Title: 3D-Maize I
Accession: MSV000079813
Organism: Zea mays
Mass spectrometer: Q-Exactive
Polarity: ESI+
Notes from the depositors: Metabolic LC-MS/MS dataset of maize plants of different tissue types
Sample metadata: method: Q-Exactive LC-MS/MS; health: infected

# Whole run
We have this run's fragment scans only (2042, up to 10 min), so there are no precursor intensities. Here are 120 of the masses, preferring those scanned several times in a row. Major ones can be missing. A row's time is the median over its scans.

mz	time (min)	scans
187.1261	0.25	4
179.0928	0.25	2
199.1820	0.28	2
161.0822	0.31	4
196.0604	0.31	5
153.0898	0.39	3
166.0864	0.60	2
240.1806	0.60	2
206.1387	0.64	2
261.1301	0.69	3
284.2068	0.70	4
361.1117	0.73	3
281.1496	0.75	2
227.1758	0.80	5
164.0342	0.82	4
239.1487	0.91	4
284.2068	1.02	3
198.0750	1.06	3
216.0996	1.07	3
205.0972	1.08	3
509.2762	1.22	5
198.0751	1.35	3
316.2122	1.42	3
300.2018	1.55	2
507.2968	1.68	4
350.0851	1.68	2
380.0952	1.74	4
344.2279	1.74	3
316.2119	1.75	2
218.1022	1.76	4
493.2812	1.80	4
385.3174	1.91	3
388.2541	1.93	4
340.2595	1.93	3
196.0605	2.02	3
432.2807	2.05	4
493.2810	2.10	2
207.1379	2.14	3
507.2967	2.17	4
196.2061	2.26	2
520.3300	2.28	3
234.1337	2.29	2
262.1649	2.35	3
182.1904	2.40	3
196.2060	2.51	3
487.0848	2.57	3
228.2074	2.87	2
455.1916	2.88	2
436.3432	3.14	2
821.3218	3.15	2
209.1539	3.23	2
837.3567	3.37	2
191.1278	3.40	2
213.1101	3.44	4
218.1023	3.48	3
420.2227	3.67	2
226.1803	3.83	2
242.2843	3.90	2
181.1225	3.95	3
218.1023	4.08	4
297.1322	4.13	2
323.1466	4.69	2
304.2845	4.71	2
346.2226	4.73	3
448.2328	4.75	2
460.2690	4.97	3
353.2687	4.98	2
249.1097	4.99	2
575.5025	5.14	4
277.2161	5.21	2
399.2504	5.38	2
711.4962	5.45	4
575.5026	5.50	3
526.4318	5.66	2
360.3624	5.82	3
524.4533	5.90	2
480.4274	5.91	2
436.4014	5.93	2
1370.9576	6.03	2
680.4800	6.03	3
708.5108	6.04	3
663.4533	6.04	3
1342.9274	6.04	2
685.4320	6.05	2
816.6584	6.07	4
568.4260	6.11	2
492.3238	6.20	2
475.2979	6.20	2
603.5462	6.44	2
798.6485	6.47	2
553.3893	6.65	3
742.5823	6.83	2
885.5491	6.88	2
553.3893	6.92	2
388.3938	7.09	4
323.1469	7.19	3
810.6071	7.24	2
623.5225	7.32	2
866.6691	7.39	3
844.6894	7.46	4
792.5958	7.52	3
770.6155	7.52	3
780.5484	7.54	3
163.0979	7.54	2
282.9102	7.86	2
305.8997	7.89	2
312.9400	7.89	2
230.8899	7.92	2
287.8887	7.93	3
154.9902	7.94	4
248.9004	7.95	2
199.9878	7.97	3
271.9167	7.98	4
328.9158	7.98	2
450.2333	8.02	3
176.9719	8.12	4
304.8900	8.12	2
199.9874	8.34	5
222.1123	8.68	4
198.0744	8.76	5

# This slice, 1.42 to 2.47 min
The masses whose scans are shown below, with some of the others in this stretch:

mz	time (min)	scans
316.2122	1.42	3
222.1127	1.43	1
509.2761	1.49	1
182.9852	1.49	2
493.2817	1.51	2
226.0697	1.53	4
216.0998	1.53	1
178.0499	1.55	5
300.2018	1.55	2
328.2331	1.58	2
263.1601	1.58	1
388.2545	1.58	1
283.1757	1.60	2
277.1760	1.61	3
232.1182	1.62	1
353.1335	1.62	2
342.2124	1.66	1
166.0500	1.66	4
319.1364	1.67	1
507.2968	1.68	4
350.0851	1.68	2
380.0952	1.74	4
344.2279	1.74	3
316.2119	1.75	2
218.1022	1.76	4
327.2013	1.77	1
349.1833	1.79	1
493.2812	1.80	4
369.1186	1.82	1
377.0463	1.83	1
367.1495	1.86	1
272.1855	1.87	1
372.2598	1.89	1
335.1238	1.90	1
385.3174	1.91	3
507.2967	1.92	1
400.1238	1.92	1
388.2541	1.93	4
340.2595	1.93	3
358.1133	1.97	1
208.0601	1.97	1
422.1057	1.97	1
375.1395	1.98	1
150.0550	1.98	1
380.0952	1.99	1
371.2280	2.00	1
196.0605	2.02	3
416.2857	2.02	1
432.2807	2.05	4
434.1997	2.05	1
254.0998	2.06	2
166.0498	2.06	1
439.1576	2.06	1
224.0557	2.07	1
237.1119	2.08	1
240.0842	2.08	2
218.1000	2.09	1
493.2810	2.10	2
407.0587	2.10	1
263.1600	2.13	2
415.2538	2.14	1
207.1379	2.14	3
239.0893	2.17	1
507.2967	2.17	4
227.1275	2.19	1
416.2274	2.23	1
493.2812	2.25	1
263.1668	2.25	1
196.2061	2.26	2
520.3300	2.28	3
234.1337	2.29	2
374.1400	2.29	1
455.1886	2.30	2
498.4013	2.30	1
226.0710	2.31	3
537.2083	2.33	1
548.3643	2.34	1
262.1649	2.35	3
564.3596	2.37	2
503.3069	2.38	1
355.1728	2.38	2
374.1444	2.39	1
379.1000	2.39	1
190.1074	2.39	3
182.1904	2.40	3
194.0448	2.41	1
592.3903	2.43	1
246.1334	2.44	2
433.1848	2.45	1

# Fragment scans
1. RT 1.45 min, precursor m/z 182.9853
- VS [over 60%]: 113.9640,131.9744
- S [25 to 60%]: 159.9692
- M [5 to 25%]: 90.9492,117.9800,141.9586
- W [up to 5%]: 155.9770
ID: Likely inorganic or metal-containing ion. Confidence 0.80.

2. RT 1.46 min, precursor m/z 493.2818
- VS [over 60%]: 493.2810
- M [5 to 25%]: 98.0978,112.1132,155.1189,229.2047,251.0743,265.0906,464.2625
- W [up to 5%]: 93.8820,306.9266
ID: The ion is C28H37N4O4+. A better scan would help confirm this.

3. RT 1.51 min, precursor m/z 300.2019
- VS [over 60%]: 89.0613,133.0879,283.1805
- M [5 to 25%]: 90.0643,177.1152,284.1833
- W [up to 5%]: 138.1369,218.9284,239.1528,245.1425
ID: The ion is C12H30NO7+. A better scan would help confirm this. Some main peaks are unassigned, so the spectrum may be mixed.

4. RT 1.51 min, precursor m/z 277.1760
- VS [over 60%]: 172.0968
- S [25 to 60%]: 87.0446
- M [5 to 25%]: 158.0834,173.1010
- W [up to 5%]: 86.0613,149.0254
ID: Ion formula probably C12H25N2O5+. Confidence 0.90.
Assigned peaks: 172.0968 C8H14NO3+; 158.0834 C10H10N2+•; 87.0446 C4H7O2+

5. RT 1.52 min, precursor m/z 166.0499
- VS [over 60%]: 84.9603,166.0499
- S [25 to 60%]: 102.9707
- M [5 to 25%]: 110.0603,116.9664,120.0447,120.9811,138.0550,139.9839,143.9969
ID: Likely metal adduct ion. Confidence 0.65.

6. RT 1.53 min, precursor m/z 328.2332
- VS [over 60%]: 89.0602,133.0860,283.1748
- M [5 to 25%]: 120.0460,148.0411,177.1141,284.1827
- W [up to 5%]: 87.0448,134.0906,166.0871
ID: [M+NH4]+ of C14H30O7; best candidate, uncertain: CCOCCOCCOCCOCCOCCOCCO. Confidence 0.61.
Assigned peaks: 283.1748 C12H27O7+; 166.0871 C9H12NO2+; 133.0860 C6H13O3+; 89.0602 C4H9O2+; 87.0448 C4H7O2+
Candidates for C14H30O7 [M+NH4]+, with the chance of each: CCOCCOCCOCCOCCOCCOCCO: 61%; none of these: 39%

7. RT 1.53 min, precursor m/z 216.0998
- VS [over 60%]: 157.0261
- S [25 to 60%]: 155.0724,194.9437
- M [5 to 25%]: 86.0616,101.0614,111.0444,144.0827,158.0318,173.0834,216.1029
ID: The ion is C11H15NNaO2+. This ion alone may not settle the call.

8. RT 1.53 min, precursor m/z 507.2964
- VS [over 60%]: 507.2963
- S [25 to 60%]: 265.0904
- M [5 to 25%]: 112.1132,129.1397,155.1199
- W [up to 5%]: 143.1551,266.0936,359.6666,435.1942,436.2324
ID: Fragments with one fitting formula: 143.1551 C8H19N2+. No formula scored well. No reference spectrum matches.

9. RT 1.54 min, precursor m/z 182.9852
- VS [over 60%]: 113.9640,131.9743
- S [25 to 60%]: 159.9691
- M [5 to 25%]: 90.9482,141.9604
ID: Likely inorganic or metal-containing ion. Confidence 0.80.

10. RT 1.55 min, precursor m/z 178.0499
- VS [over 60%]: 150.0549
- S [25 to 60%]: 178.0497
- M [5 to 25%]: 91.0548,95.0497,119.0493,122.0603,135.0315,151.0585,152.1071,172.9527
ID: Likely formula C9H7NO3 ([M+H]+, ion C9H8NO3+). Confidence 0.79.
Assigned peaks: 178.0497 C9H8NO3+ precursor; 150.0549 C8H8NO2+; 122.0603 C7H8NO+; 119.0493 C8H7O+; 95.0497 C6H7O+; 91.0548 C7H7+
Candidates for C9H7NO3 [M+H]+, with the chance of each: 5-Methoxyisatin, COc1ccc2c(c1)C(=O)C(=O)N2: 18%; none of these: 82%

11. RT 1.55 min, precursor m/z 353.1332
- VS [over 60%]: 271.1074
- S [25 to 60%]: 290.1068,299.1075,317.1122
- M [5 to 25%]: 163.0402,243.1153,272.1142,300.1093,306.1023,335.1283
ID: Ion formula probably C16H21N2O7+. A better scan would help confirm this.

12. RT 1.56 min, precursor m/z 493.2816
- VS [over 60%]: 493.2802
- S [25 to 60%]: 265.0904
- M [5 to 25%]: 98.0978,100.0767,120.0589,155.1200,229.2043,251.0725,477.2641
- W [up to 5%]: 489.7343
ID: Tentatively O=C1C2c3cc(ccc3OC2c2ccc(O)cc2)C2CC(O)=NCCCN1CCCCNCCCN2 or a related isomer (C28H36N4O4, [M+H]+). Confidence 0.51.
Assigned peaks: 493.2802 C28H37N4O4+ precursor; 477.2641 C28H35N3O4+•; 265.0904 C20H11N+•; 100.0767 C5H10NO+
Candidates for C28H36N4O4 [M+H]+, with the chance of each: O=C1C2c3cc(ccc3OC2c2ccc(O)cc2)C2CC(O)=NCCCN1CCCCNCCCN2: 37%; O=C1CC2NCCCCNCCCN(CCCN1)C(=O)C1c3cc2ccc3OC1c1ccc(O)cc1: 8%; O=C1CC2NCCCNCCCCN(CCCN1)C(=O)C=Cc1ccc(O)c(c1)Oc1ccc2cc1: 8%; O=C1CC2NCCCNCCCCN(CCCN1)C(=O)C1c3c(cccc32)OC1c1ccc(O)cc1: 6%; none of these: 41%

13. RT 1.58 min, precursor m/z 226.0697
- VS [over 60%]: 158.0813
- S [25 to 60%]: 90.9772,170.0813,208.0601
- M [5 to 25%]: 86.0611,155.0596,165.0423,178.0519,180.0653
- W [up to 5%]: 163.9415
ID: Losses from the precursor: H2O to 208.0601, CH2O2 to 180.0653. No formula scored well. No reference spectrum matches.

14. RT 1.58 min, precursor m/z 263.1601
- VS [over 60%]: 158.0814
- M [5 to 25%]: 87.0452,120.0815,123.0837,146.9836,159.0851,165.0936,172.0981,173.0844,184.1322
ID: Ion formula probably C11H23N2O5+. Confidence 0.80.
Assigned peaks: 172.0981 C8H14NO3+; 158.0814 C7H12NO3+; 120.0815 C8H10N+; 87.0452 C4H7O2+
Candidates, with the chance of each: NCCOCCOCCNC(=O)CCCC(=O)O as [M+H]+: 6%; 2-(butanoylamino)-5-ethoxy-5-oxopentanoic acid, CCCC(=O)NC(CCC(=O)OCC)C(=O)O as [M+NH4]+: 6%; none of these: 88%

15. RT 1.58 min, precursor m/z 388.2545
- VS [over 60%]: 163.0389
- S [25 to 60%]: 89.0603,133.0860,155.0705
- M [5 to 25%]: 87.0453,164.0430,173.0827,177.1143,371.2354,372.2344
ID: [M+NH4]+ of C16H34O9; best candidate, uncertain: Octaethylene glycol, OCCOCCOCCOCCOCCOCCOCCOCCO. A better scan would help confirm this. Confidence 0.50.
Assigned peaks: 177.1143 C11H15NO+•; 163.0389 C9H7O3+; 155.0705 C8H11O3+; 133.0860 C6H13O3+; 89.0603 C4H9O2+; 87.0453 C4H7O2+
Candidates for C16H34O9 [M+NH4]+, with the chance of each: Octaethylene glycol, OCCOCCOCCOCCOCCOCCOCCOCCO: 50%; none of these: 50%

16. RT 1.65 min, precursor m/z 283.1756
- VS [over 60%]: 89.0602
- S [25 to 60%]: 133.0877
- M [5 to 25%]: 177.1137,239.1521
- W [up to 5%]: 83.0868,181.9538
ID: Likely Hexaethylene glycol, OCCOCCOCCOCCOCCOCCO (C12H26O7, [M+H]+). Confidence 0.86. Class: Organooxygen compounds. A better scan would help confirm this.
Assigned peaks: 89.0602 C4H9O2+
Candidates for C12H26O7 [M+H]+, with the chance of each: Hexaethylene glycol, OCCOCCOCCOCCOCCOCCO: 86%; none of these: 14%

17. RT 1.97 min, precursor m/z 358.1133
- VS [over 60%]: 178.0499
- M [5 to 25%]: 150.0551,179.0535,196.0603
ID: [M+H]+ of C15H19NO9; probably HMBOA + O-Hex, COc1ccc2c(c1)OC(OC1OC(CO)C(O)C(O)C1O)C(=O)N2 or a near isomer. Confidence 0.75.
Assigned peaks: 196.0603 C9H10NO4+; 178.0499 C9H8NO3+; 150.0551 C8H8NO2+

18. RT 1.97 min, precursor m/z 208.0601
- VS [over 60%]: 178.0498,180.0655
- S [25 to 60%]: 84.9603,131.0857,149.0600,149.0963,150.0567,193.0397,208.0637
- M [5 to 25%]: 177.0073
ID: Losses from the precursor: CO to 180.0655, CH2O to 178.0498. No formula scored well. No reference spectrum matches.

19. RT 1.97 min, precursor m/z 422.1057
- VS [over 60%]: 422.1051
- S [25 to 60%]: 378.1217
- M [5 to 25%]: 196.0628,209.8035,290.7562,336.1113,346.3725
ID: The ion is C17H21NNaO10+. A better scan would help confirm this.

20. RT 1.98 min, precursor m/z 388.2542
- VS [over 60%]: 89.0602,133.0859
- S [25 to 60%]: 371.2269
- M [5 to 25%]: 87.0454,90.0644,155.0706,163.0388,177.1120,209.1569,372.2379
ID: Likely Octaethylene glycol, OCCOCCOCCOCCOCCOCCOCCOCCO (C16H34O9, [M+NH4]+). Confidence 0.88.
Assigned peaks: 177.1120 C8H17O4+; 163.0388 C9H7O3+; 155.0706 C8H11O3+; 133.0859 C6H13O3+; 89.0602 C4H9O2+
Candidates for C16H34O9 [M+NH4]+, with the chance of each: Octaethylene glycol, OCCOCCOCCOCCOCCOCCOCCOCCO: 88%; none of these: 12%

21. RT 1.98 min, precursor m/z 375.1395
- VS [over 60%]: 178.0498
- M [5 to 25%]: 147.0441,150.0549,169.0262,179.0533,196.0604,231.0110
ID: Elutes with scan 17, and the two masses fit one molecule, C15H19NO9, as [M+H]+ there and [M+NH4]+ here. [M+NH4]+ of C15H19NO9; probably HMBOA + O-Hex, COc1ccc2c(c1)OC(OC1OC(CO)C(O)C(O)C1O)C(=O)N2 or a near isomer. Confidence 0.70.
Assigned peaks: 196.0604 C9H10NO4+; 178.0498 C9H8NO3+; 150.0549 C8H8NO2+; 147.0441 C9H7O2+

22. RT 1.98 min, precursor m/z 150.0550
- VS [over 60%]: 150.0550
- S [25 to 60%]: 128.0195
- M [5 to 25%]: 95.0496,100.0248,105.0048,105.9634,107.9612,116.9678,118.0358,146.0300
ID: Ion formula probably C8H8NO2+. A better scan would help confirm this. Some main peaks are unassigned, so the spectrum may be mixed.

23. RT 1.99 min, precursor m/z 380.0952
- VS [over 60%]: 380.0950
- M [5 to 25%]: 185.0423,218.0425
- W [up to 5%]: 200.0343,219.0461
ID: Elutes with scan 17, and together they fit one molecule, C15H19NO9, as [M+H]+ there and [M+Na]+ here. [M+Na]+ of C15H19NO9; probably HMBOA + O-Hex, COc1ccc2c(c1)OC(OC1OC(CO)C(O)C(O)C1O)C(=O)N2 or a near isomer. Confidence 0.70.
Assigned peaks: 380.0950 C15H19NNaO9+ precursor; 218.0425 C9H9NNaO4+; 200.0343 C11H6NO3+; 185.0423 C6H10NaO5+

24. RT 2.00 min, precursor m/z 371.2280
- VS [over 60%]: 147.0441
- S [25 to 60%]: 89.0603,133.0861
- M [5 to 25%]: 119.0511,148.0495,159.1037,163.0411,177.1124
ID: Comes out with scan 20, and the two masses fit one molecule, C16H34O9, as [M+NH4]+ there and [M+H]+ here. [M+H]+ of C16H34O9; best candidate, uncertain: Octaethylene glycol, OCCOCCOCCOCCOCCOCCOCCOCCO. Confidence 0.61.
Assigned peaks: 177.1124 C8H17O4+; 147.0441 C9H7O2+; 133.0861 C6H13O3+; 89.0603 C4H9O2+
Candidates for C16H34O9 [M+H]+, with the chance of each: Octaethylene glycol, OCCOCCOCCOCCOCCOCCOCCOCCO: 61%; none of these: 39%

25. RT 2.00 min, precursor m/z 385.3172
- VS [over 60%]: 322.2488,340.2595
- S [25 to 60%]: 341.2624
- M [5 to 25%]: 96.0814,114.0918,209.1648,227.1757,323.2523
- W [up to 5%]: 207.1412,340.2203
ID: Losses from the precursor: C2H7N to 340.2595. Fragments with one fitting formula: 114.0918 C6H12NO+, 96.0814 C6H10N+. Candidate ion formulas, none certain: C20H41N4O3+ 0.25. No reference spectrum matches.

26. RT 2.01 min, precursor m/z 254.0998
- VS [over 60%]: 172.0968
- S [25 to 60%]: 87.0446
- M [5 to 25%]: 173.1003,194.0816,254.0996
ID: [M+Na]+ of C10H17NO5; best candidate, uncertain: 2-[acetyl(2-acetyloxyethyl)amino]ethyl acetate, CC(=O)OCCN(CCOC(C)=O)C(C)=O. Confidence 0.65.
Assigned peaks: 254.0996 C10H17NNaO5+ precursor; 194.0816 C10H12NO3+; 172.0968 C8H14NO3+; 87.0446 C4H7O2+
Candidates for C10H17NO5 [M+Na]+, with the chance of each: 2-[acetyl(2-acetyloxyethyl)amino]ethyl acetate, CC(=O)OCCN(CCOC(C)=O)C(C)=O: 65%; none of these: 35%

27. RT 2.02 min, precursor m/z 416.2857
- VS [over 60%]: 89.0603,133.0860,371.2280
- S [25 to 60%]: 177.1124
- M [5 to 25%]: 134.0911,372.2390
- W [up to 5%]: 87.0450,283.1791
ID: Likely formula C18H38O9 ([M+NH4]+, ion C18H42NO9+). Confidence 0.84.
Assigned peaks: 371.2280 C16H35O9+; 177.1124 C8H17O4+; 133.0860 C6H13O3+; 89.0603 C4H9O2+; 87.0450 C4H7O2+
Candidates for C18H38O9 [M+NH4]+, with the chance of each: 3,6,9,12,15,18,21,24-octaoxahexacosan-1-ol, CCOCCOCCOCCOCCOCCOCCOCCOCCO: 41%; none of these: 59%

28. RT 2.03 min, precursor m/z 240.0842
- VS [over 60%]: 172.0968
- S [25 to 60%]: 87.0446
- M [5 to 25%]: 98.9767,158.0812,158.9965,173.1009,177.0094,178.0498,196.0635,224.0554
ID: Likely formula C9H15NO5 ([M+Na]+, ion C9H15NNaO5+). This ion alone may not settle the call. Confidence 0.76.
Assigned peaks: 172.0968 C8H14NO3+; 158.0812 C7H12NO3+; 87.0446 C4H7O2+

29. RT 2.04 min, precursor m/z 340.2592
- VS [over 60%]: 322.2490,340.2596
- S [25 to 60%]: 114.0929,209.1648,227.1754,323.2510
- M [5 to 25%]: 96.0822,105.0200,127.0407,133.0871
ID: Likely O=C1CCCCCNC(=O)CCCCCNC(=O)CCCCCN1 (C18H33N3O3, [M+H]+). A better scan would help confirm this. Confidence 0.71.
Assigned peaks: 340.2596 C18H34N3O3+ precursor; 322.2490 C18H32N3O2+; 227.1754 C12H23N2O2+; 209.1648 C12H21N2O+
Candidates for C18H33N3O3 [M+H]+, with the chance of each: O=C1CCCCCNC(=O)CCCCCNC(=O)CCCCCN1: 71%; none of these: 29%

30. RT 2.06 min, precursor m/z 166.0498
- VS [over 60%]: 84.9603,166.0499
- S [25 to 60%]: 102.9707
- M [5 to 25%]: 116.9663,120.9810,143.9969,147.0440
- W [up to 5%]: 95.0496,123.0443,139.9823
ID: Reads as calcium adduct ion (CaC2H12N3O3+). Confidence 0.59.

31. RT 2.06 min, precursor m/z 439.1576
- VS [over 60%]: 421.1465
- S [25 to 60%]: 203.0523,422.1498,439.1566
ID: Ion formula probably C19H28NaO10+. Confidence 0.65.
Assigned peaks: 439.1566 C19H28NaO10+ precursor; 421.1465 C19H26NaO9+; 203.0523 C6H12NaO6+

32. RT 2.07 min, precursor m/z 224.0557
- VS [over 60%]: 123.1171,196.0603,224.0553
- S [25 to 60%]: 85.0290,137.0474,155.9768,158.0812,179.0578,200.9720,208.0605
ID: The ion is C10H10NO5+. A better scan would help confirm this.

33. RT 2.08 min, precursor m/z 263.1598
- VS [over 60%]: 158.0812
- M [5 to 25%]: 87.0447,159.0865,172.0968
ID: Ion formula probably C11H23N2O5+. Confidence 0.80.
Assigned peaks: 172.0968 C8H14NO3+; 158.0812 C7H12NO3+; 87.0447 C4H7O2+
Candidates, with the chance of each: NCCOCCOCCNC(=O)CCCC(=O)O as [M+H]+: 6%; 2-(butanoylamino)-5-ethoxy-5-oxopentanoic acid, CCCC(=O)NC(CCC(=O)OCC)C(=O)O as [M+NH4]+: 6%; none of these: 88%

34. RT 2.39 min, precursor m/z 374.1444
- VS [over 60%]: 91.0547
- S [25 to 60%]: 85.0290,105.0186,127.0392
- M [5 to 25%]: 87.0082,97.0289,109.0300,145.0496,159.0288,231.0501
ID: Tentatively O=C(O)CC(=O)OCC1OC(OCc2ccccc2)C(O)C(O)C1O or a related isomer (C16H20O9, [M+NH4]+). Confidence 0.56.
Assigned peaks: 231.0501 C9H11O7+; 159.0288 C6H7O5+; 145.0496 C6H9O4+; 127.0392 C6H7O3+; 105.0186 C3H5O4+; 97.0289 C5H5O2+; 91.0547 C7H7+; 87.0082 C3H3O3+; 85.0290 C4H5O2+

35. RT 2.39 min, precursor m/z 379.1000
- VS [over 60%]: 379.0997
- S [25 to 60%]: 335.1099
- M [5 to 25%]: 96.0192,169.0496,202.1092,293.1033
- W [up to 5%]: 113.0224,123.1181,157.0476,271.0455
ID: Comes out with scan 34, and together they fit one molecule, C16H20O9, as [M+NH4]+ there and [M+Na]+ here. Tentatively O=C(O)CC(=O)OCC1OC(OCc2ccccc2)C(O)C(O)C1O or a related isomer (C16H20O9, [M+Na]+). A better scan would help confirm this. Confidence 0.61.
Assigned peaks: 379.0997 C16H20NaO9+ precursor; 335.1099 C15H20NaO7+; 293.1033 C15H17O6+; 271.0455 C11H11O8+; 169.0496 C8H9O4+; 157.0476 C5H10NaO4+; 123.1181 C9H15+

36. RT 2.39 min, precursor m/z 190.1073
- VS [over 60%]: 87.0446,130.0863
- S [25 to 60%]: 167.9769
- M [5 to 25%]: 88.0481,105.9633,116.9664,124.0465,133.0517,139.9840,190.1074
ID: Ion formula probably C8H16NO4+. A better scan would help confirm this. Confidence 0.90.
Assigned peaks: 190.1074 C8H16NO4+ precursor; 130.0863 C6H12NO2+; 87.0446 C4H7O2+

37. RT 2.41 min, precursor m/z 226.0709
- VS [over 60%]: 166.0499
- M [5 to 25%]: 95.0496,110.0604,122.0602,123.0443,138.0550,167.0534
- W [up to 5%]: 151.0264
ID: [M+H]+ of C10H11NO5; best candidate, uncertain: HDMBOA, COc1ccc2c(c1)OC(O)C(=O)N2OC. Confidence 0.66.
Assigned peaks: 166.0499 C8H8NO3+; 138.0550 C7H8NO2+; 123.0443 C7H7O2+; 122.0602 C7H8NO+; 110.0604 C6H8NO+; 95.0496 C6H7O+
Candidates for C10H11NO5 [M+H]+, with the chance of each: HDMBOA, COc1ccc2c(c1)OC(O)C(=O)N2OC: 66%; 4-hydroxy-2,7-dimethoxy-1,4-benzoxazin-3-one, COc1ccc2c(c1)OC(OC)C(=O)N2O: 4%; COC(=O)C(=O)Nc1cc(OC)ccc1O (in silico): 3%; none of these: 27%

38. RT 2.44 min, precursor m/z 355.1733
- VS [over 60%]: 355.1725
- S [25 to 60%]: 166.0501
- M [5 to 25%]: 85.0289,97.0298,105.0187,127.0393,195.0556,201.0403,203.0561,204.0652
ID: Likely formula C16H28O7 ([M+Na]+, ion C16H28NaO7+). A better scan would help confirm this. Confidence 0.92.
Assigned peaks: 355.1725 C16H28NaO7+ precursor; 203.0561 C8H11O6+; 201.0403 C8H9O6+; 127.0393 C6H7O3+; 105.0187 C3H5O4+; 85.0289 C4H5O2+

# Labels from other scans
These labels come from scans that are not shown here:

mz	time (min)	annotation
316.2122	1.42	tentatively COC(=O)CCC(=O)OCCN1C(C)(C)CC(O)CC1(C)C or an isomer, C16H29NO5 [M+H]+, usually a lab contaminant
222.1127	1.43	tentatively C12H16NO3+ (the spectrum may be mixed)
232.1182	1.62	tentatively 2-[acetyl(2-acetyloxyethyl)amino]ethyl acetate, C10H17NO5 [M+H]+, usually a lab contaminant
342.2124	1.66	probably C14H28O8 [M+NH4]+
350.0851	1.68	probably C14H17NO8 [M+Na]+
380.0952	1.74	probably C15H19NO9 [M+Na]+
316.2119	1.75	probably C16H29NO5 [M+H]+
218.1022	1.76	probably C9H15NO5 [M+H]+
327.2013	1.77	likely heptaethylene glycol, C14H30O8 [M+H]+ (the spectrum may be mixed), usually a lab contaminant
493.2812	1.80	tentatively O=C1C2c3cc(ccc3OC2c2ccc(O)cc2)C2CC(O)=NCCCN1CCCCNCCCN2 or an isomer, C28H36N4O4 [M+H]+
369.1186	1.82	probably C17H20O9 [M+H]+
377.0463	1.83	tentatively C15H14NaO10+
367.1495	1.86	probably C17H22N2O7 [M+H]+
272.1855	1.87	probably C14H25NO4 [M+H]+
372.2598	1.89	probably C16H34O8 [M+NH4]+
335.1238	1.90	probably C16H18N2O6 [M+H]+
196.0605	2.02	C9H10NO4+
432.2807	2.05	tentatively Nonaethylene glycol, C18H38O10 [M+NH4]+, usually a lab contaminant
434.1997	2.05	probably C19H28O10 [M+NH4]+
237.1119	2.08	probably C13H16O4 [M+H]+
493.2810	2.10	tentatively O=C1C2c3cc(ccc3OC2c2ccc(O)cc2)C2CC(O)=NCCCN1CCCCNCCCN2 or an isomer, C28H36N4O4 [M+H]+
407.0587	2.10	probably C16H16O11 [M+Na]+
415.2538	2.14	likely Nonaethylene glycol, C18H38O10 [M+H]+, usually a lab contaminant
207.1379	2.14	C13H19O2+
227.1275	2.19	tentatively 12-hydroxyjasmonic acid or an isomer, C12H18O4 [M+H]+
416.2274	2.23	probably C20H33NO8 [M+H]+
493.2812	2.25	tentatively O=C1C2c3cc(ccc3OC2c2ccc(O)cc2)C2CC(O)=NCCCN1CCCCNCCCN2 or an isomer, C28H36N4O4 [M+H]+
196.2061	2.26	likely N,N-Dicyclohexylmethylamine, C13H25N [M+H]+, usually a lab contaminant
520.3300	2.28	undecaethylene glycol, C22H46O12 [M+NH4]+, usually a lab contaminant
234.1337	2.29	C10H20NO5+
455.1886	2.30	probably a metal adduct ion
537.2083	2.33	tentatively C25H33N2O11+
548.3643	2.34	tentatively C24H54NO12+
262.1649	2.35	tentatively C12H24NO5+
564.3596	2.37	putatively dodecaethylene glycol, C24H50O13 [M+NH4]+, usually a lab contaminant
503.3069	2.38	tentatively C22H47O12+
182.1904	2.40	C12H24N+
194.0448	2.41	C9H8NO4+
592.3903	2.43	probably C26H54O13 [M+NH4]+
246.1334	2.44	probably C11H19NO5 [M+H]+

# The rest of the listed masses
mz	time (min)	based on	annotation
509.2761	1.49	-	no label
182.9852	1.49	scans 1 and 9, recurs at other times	probably an inorganic or metal-containing ion (perhaps background, or a peak's tail)
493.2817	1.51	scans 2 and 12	tentatively O=C1C2c3cc(ccc3OC2c2ccc(O)cc2)C2CC(O)=NCCCN1CCCCNCCCN2 or an isomer, C28H36N4O4 [M+H]+
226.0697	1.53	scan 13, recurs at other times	no label (perhaps background, or a peak's tail)
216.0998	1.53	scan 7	probably C11H15NNaO2+
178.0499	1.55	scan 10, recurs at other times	probably C9H7NO3 [M+H]+ (perhaps background, or a peak's tail)
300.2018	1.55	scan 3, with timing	probably [M+NH4]+ of the molecule that gives 283.1757 (likely Hexaethylene glycol), usually a lab contaminant
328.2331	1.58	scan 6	tentatively CCOCCOCCOCCOCCOCCOCCO, C14H30O7 [M+NH4]+, usually a lab contaminant
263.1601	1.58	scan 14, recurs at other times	tentatively C11H23N2O5+ (perhaps background, or a peak's tail)
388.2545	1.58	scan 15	tentatively Octaethylene glycol, C16H34O9 [M+NH4]+, usually a lab contaminant
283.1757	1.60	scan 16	likely Hexaethylene glycol, C12H26O7 [M+H]+, usually a lab contaminant
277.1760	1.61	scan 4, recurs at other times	tentatively C12H25N2O5+ (perhaps background, or a peak's tail)
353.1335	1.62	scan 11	tentatively C16H21N2O7+
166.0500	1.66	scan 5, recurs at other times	probably a metal adduct ion (perhaps background, or a peak's tail)
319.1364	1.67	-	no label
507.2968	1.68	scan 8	no label
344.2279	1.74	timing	probably [M+NH4]+ of the molecule that gives 327.2013 (likely heptaethylene glycol), usually a lab contaminant
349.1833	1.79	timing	probably [M+Na]+ of the molecule that gives 327.2013 (likely heptaethylene glycol), usually a lab contaminant
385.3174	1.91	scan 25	no label
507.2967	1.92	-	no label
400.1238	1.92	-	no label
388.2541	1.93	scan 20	likely Octaethylene glycol, C16H34O9 [M+NH4]+, usually a lab contaminant
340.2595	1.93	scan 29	likely O=C1CCCCCNC(=O)CCCCCNC(=O)CCCCCN1, C18H33N3O3 [M+H]+, usually a lab contaminant
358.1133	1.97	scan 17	likely HMBOA + O-Hex or an isomer, C15H19NO9 [M+H]+
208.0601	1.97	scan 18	no label
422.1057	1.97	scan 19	probably C17H21NNaO10+
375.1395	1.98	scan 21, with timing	probably [M+NH4]+ of the molecule that gives 358.1133 (likely HMBOA + O-Hex or an isomer)
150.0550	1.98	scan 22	tentatively C8H8NO2+ (the spectrum may be mixed)
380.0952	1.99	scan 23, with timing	probably [M+Na]+ of the molecule that gives 358.1133 (likely HMBOA + O-Hex or an isomer)
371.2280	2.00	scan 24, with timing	probably [M+H]+ of the molecule that gives 388.2541 (likely Octaethylene glycol), usually a lab contaminant
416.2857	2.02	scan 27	probably C18H38O9 [M+NH4]+
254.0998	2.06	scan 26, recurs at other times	tentatively 2-[acetyl(2-acetyloxyethyl)amino]ethyl acetate, C10H17NO5 [M+Na]+, usually a lab contaminant (perhaps background, or a peak's tail)
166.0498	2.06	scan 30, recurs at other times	probably a calcium adduct ion (perhaps background, or a peak's tail)
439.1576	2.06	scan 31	tentatively C19H28NaO10+
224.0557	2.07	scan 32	probably C10H10NO5+
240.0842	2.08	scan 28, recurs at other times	probably C9H15NO5 [M+Na]+ (perhaps background, or a peak's tail)
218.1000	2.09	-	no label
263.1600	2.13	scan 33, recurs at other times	tentatively C11H23N2O5+ (perhaps background, or a peak's tail)
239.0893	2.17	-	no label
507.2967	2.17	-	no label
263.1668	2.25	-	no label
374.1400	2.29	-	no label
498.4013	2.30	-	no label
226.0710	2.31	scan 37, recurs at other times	tentatively HDMBOA, C10H11NO5 [M+H]+ (perhaps background, or a peak's tail)
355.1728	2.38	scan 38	probably C16H28O7 [M+Na]+
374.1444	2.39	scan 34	tentatively O=C(O)CC(=O)OCC1OC(OCc2ccccc2)C(O)C(O)C1O or an isomer, C16H20O9 [M+NH4]+
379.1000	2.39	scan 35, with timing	probably [M+Na]+ of the molecule that gives 374.1444 (tentatively O=C(O)CC(=O)OCC1OC(OCc2ccccc2)C(O)C(O)C1O or an isomer)
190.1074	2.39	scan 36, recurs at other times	tentatively C8H16NO4+ (perhaps background, or a peak's tail)
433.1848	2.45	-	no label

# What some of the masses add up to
- At 1.60 min, 2 masses probably come from one molecule, likely Hexaethylene glycol (C12H26O7), usually a lab contaminant: 283.1757 [M+H]+ and 300.2018 [M+NH4]+.
- At 1.77 min, 3 masses probably come from one molecule, likely heptaethylene glycol (C14H30O8), usually a lab contaminant: 327.2013 [M+H]+, 349.1833 [M+Na]+ and 344.2279 [M+NH4]+.
- At 1.93 min, 2 masses probably come from one molecule, likely Octaethylene glycol (C16H34O9), usually a lab contaminant: 388.2541 [M+NH4]+ and 371.2280 [M+H]+.
- At 1.97 min, 3 masses probably come from one molecule, likely HMBOA + O-Hex or an isomer (C15H19NO9): 358.1133 [M+H]+, 380.0952 [M+Na]+ and 375.1395 [M+NH4]+.
- At 2.39 min, 2 masses probably come from one molecule, tentatively O=C(O)CC(=O)OCC1OC(OCc2ccccc2)C(O)C(O)C1O or an isomer (C16H20O9): 374.1444 [M+NH4]+ and 379.1000 [M+Na]+.